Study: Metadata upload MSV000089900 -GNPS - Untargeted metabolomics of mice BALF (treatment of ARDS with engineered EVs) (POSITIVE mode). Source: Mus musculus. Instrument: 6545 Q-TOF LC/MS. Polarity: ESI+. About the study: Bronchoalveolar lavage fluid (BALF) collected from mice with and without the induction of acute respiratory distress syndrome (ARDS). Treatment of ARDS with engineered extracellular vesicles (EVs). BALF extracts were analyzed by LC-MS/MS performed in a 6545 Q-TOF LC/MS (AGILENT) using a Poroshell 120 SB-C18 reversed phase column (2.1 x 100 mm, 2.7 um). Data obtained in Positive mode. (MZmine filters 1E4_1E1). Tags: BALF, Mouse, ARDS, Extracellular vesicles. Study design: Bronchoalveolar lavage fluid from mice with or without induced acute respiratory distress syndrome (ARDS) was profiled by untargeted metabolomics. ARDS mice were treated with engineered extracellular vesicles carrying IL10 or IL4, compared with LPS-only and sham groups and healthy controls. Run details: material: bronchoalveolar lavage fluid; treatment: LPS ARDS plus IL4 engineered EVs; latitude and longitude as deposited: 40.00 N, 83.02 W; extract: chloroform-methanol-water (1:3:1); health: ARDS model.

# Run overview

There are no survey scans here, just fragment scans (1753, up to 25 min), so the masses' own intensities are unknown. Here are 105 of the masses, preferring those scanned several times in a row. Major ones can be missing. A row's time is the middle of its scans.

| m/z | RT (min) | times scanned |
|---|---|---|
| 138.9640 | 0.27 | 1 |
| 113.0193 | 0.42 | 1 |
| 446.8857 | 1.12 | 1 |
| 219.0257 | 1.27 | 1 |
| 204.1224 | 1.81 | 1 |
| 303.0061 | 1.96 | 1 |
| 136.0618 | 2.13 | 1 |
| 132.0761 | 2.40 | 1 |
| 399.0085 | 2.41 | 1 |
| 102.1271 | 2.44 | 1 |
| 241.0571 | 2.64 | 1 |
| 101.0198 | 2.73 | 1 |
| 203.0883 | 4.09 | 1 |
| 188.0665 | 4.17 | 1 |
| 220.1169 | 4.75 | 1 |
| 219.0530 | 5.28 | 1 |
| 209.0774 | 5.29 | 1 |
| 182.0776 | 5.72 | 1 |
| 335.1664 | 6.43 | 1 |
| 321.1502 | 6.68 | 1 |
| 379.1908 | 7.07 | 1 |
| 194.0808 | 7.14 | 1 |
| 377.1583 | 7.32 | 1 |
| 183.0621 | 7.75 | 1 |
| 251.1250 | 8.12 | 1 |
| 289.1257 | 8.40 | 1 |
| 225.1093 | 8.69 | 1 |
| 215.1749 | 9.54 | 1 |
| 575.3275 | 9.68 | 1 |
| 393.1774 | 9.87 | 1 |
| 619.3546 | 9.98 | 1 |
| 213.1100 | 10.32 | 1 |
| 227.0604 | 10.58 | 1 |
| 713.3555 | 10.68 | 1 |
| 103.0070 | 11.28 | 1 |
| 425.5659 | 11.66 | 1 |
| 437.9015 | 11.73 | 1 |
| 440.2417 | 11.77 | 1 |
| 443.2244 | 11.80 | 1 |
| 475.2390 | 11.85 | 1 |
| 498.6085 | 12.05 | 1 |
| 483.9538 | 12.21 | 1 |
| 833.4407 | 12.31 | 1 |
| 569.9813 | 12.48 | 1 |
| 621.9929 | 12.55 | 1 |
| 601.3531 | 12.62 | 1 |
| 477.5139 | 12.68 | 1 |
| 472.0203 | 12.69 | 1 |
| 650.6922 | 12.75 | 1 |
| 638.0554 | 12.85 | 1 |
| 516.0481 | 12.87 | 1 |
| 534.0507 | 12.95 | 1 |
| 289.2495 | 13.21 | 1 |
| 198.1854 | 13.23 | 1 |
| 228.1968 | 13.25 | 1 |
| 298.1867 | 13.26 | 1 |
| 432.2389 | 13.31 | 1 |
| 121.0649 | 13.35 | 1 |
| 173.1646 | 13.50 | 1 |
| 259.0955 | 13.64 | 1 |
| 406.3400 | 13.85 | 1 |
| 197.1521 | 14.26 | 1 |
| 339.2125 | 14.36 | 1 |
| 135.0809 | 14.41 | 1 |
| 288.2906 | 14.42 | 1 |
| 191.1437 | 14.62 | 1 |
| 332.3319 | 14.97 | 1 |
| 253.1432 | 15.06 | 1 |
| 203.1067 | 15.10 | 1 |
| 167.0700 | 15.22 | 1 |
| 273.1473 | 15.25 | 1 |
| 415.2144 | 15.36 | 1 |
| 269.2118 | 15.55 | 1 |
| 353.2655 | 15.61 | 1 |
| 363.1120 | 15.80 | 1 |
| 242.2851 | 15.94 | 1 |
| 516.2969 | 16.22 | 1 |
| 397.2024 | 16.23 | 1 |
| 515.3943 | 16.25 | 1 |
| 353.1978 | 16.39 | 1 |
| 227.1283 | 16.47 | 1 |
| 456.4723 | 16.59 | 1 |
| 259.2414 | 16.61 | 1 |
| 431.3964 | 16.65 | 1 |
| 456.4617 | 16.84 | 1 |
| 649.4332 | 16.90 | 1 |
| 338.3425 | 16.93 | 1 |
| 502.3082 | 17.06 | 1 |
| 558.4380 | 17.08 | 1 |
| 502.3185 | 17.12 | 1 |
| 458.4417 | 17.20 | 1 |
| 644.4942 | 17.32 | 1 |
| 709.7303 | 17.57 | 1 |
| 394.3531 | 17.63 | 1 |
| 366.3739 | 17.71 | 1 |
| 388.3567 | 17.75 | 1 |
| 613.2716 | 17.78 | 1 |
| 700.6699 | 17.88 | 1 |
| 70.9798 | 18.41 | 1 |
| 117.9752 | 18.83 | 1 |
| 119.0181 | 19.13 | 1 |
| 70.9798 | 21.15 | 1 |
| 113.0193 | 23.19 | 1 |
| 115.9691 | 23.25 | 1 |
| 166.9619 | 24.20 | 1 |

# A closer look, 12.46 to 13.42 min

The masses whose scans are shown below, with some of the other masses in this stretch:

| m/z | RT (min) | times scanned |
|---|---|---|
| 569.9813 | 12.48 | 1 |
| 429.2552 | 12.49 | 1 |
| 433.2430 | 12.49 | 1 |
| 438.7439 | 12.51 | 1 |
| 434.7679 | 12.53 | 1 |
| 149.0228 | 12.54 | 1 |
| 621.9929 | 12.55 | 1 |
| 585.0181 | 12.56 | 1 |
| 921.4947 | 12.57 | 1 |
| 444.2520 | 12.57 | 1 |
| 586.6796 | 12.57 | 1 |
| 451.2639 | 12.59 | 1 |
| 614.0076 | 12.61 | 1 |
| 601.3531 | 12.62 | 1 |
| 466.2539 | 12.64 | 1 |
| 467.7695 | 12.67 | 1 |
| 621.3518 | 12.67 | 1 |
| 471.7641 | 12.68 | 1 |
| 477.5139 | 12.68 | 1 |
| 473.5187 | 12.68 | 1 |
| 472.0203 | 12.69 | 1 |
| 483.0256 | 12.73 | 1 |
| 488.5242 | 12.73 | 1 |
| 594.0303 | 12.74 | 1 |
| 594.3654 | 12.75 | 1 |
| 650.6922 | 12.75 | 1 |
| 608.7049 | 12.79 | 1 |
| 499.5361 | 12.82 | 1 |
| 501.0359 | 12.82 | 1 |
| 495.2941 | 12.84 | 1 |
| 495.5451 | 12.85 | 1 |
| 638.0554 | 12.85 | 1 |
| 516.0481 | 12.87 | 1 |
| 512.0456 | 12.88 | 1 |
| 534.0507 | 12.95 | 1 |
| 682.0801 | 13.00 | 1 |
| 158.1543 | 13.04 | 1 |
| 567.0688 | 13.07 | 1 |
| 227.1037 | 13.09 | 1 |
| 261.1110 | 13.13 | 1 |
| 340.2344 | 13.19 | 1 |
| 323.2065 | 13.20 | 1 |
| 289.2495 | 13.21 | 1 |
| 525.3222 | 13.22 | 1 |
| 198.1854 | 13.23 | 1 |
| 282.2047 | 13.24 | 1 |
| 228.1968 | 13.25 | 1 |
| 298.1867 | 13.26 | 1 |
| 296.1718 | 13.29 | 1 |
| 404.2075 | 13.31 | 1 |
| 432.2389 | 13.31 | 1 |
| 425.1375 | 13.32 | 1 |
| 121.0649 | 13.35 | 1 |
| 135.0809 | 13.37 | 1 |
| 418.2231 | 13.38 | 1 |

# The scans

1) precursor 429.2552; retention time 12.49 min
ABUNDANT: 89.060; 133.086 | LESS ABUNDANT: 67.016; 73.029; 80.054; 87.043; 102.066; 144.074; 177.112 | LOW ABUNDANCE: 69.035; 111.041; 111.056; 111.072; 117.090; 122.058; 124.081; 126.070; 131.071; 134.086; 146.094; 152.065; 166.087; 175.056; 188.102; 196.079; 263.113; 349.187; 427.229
No confident match or formula.

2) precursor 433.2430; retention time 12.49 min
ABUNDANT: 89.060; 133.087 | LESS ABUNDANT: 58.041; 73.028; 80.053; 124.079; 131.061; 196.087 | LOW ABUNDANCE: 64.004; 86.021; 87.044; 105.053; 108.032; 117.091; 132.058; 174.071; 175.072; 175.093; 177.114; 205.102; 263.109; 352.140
Unassigned.

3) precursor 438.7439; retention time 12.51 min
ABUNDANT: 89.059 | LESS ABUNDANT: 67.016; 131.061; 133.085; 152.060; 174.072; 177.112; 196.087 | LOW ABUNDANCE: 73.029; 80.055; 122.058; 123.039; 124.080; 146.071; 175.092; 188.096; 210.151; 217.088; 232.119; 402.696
No annotation.

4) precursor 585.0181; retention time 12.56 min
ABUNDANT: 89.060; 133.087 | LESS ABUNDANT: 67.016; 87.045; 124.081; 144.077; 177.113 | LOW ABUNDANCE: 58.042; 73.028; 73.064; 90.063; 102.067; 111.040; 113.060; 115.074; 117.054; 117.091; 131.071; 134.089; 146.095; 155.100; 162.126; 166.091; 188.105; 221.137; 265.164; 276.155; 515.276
Unknown.

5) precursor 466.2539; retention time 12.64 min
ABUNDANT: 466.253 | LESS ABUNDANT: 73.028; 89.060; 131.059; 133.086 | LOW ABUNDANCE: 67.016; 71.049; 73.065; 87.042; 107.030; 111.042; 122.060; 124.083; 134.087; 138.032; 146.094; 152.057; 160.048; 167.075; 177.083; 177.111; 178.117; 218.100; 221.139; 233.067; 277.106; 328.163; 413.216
Unknown.

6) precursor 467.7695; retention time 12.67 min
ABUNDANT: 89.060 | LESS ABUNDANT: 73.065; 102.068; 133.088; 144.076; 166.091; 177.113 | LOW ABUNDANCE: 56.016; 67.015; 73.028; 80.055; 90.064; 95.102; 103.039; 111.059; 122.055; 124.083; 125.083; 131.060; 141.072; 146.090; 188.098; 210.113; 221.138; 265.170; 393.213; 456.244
Unassigned.

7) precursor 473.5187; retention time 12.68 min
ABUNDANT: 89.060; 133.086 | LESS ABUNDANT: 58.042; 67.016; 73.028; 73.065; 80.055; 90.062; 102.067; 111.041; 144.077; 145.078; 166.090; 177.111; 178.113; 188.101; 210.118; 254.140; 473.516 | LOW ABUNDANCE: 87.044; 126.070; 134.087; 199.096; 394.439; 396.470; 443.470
No annotation.

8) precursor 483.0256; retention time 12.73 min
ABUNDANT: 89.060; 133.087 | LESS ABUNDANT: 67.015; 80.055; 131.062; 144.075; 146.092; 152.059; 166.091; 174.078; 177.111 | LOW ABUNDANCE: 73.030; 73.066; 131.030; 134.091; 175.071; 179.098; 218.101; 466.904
No annotation.

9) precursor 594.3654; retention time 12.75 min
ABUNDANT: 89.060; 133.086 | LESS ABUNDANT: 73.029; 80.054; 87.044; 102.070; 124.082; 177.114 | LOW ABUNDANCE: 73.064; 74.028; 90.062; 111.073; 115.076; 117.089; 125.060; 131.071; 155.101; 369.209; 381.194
Tentative composition C25H56NO14+. (p = 0.51).
Structure candidates for C25H52O14 [M+NH4]+, most likely first: 11% OCCOCCOCCOCCOCCOCCOCOCCOCCOCCOCCOCCOCCO (in silico) | 89% not listed
Assigned peaks: 73.029 = C3H5O2+ | 73.064 = C4H9O+ | 87.044 = C4H7O2+ | 89.060 = C4H9O2+ | 115.076 = C6H11O2+ | 117.089 = C6H13O2+ | 131.071 = C6H11O3+ | 133.086 = C6H13O3+

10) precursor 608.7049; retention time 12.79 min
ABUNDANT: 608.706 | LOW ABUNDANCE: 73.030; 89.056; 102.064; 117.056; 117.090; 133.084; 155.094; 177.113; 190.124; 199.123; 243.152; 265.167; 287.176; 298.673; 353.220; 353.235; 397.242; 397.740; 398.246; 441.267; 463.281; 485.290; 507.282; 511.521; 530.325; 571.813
No annotation.

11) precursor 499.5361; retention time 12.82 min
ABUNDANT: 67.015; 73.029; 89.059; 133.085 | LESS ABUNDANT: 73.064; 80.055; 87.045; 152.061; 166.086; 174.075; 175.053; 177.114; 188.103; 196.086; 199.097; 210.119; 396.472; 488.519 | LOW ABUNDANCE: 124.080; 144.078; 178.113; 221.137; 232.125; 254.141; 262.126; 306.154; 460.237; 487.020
No confident match or formula.

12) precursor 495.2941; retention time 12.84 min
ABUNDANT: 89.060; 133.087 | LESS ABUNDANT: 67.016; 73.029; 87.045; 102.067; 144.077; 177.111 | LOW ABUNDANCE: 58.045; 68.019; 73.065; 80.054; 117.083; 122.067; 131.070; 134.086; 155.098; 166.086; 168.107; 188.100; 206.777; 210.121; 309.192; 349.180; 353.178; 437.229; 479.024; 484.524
Not annotated.

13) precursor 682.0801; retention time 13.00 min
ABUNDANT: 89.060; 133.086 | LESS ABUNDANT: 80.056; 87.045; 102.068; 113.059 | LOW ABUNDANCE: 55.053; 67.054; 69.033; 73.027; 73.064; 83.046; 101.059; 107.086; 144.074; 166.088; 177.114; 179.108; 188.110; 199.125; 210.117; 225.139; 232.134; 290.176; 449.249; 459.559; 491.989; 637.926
No confident match or formula.

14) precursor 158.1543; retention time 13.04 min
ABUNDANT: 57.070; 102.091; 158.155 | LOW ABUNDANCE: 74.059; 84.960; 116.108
Ion C9H20NO+, likely [M+H]+ of C9H19NO; structure open. A better scan would help confirm this. (p = 0.87).
Assigned peaks: 57.070 = C4H9+ | 74.059 = C3H8NO+ (loss of C6H12) | 102.091 = C5H12NO+ (loss of C4H8) | 158.155 = C9H20NO+ (precursor)

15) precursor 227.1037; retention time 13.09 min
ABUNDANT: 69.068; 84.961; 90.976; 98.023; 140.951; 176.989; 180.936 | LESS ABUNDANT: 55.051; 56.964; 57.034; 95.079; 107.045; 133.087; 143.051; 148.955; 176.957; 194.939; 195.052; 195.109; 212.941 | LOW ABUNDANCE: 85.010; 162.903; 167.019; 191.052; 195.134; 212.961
Unknown.

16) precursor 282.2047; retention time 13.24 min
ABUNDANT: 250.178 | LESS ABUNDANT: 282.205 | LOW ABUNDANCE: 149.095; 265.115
Tentative composition C14H29NNaO3+. (p = 0.54).
Assigned peaks: 250.178 = C13H25NNaO2+ (loss of CH4O) | 282.205 = C14H29NNaO3+ (precursor)

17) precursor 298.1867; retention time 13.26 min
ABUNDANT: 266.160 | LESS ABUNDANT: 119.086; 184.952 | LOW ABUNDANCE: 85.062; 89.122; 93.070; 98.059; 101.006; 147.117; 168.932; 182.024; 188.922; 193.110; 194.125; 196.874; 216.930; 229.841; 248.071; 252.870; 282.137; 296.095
Mass differences fit CH4O to 266.160.

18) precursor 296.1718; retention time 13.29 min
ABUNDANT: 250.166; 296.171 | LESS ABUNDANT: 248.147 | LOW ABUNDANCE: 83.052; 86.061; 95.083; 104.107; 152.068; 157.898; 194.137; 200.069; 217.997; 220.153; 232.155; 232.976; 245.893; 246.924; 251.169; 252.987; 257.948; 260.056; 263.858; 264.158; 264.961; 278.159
Mass differences fit CH2O2 to 250.166. Candidate ion formulas, none certain: C12H26NO7+, score 0.60. Top candidate: [M+H]+ of C12H25NO7. If C12H26NO7+: fragments: 278.159 C12H24NO6+, 250.166 C11H24NO5+, 248.147 C11H22NO5+, 220.153 C10H22NO4+, 104.107 C5H14NO+, 86.061 C4H8NO+.

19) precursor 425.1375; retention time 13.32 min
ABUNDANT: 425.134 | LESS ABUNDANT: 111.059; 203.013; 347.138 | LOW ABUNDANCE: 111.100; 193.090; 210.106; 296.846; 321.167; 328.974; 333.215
Ion C22H26KO6+, likely [M+K]+ of C22H26O6; structure open. This ion alone may not settle the call. (p = 0.75).
Assigned peaks: 111.059 = C5H12K+ | 321.167 = C18H25O5+ | 347.138 = C21H24KO2+ (loss of CH2O4) | 425.134 = C22H26KO6+ (precursor)

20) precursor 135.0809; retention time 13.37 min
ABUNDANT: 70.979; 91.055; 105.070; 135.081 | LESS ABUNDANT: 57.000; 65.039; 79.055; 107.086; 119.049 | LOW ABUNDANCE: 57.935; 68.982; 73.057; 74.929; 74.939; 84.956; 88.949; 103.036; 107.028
Ion C9H11O+, likely [M+H]+ of C9H10O; structure open. (p = 0.77).
Assigned peaks: 65.039 = C5H5+ (loss of C4H6O) | 79.055 = C6H7+ (loss of C3H4O) | 91.055 = C7H7+ (loss of C2H4O) | 105.070 = C8H9+ (loss of CH2O) | 107.086 = C8H11+ (loss of CO) | 119.049 = C8H7O+ (loss of CH4) | 135.081 = C9H11O+ (precursor)

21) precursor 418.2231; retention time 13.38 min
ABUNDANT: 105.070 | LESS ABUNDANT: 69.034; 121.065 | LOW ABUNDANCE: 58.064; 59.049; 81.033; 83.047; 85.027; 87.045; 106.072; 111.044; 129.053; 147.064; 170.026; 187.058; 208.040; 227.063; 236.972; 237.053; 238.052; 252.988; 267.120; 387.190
Tentative composition C23H32NO6+. A better scan would help confirm this. (p = 0.79).
Assigned peaks: 59.049 = C3H7O+ | 69.034 = C4H5O+ | 83.047 = C5H7O+ | 105.070 = C8H9+ | 111.044 = C6H7O2+ | 121.065 = C8H9O+ | 129.053 = C6H9O3+ | 147.064 = C6H11O4+

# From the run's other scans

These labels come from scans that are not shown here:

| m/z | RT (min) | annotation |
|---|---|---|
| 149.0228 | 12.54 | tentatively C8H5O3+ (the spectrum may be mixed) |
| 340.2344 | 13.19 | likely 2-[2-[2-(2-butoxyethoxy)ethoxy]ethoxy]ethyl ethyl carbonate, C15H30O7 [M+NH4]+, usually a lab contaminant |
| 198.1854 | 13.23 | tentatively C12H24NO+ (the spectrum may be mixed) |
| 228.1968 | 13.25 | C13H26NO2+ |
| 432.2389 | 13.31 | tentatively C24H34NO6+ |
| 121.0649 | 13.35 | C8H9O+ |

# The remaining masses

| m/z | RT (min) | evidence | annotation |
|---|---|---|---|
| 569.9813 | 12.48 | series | likely a PEG-type polymer or detergent, in a series 44.026 Da apart in neutral mass |
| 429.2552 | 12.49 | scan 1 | not assigned |
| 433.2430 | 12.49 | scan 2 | not assigned |
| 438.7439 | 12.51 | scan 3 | not assigned |
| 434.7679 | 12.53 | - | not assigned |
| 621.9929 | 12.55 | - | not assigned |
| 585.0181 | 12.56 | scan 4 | not assigned |
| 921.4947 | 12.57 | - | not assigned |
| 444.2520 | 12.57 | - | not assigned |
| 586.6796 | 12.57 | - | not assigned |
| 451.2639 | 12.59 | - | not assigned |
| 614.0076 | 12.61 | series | likely a PEG-type polymer or detergent, in a series 44.026 Da apart in neutral mass |
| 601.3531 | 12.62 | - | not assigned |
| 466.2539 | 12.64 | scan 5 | not assigned |
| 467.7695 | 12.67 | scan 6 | not assigned |
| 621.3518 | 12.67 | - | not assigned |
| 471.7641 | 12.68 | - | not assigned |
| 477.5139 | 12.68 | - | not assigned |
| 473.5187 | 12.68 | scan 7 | not assigned |
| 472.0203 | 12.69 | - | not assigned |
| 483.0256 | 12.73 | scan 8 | not assigned |
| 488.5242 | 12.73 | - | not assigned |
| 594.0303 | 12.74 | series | likely a PEG-type polymer or detergent, in a series 44.026 Da apart in neutral mass |
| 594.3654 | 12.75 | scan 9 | tentatively C25H56NO14+ |
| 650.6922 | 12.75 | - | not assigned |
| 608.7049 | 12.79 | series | likely a PEG-type polymer or detergent, in a series 44.026 Da apart in neutral mass |
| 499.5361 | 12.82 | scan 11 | not assigned |
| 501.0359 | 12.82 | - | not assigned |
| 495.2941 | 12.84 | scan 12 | not assigned |
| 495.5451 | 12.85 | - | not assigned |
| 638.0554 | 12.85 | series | likely a PEG-type polymer or detergent, in a series 44.026 Da apart in neutral mass |
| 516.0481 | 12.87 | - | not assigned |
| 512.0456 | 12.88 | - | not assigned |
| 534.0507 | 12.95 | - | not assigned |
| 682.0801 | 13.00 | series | likely a PEG-type polymer or detergent, in a series 44.026 Da apart in neutral mass |
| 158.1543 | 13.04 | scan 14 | probably C9H19NO [M+H]+ |
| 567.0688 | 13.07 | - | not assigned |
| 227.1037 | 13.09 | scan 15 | not assigned |
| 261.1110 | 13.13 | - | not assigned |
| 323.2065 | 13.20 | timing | probably [M+H]+ of the molecule that gives 340.2344 (C15H30O7), usually a lab contaminant |
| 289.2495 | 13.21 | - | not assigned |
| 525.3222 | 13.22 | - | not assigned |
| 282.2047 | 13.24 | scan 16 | tentatively C14H29NNaO3+ |
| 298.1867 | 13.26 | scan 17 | not assigned |
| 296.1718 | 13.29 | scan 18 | not assigned |
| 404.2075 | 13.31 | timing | probably [M+NH4]+ of the molecule that gives 425.1375 (C22H26O6) |
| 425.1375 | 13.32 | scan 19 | probably C22H26O6 [M+K]+ |
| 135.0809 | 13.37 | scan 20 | probably C9H10O [M+H]+ |
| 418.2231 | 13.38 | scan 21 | tentatively C23H32NO6+ |

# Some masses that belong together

- At 13.19 min, 2 masses probably come from one molecule, likely 2-[2-[2-(2-butoxyethoxy)ethoxy]ethoxy]ethyl ethyl carbonate (C15H30O7), usually a lab contaminant: 340.2344 [M+NH4]+ and 323.2065 [M+H]+.
- At 13.32 min, 2 masses probably come from one molecule, C22H26O6: 425.1375 [M+K]+ and 404.2075 [M+NH4]+.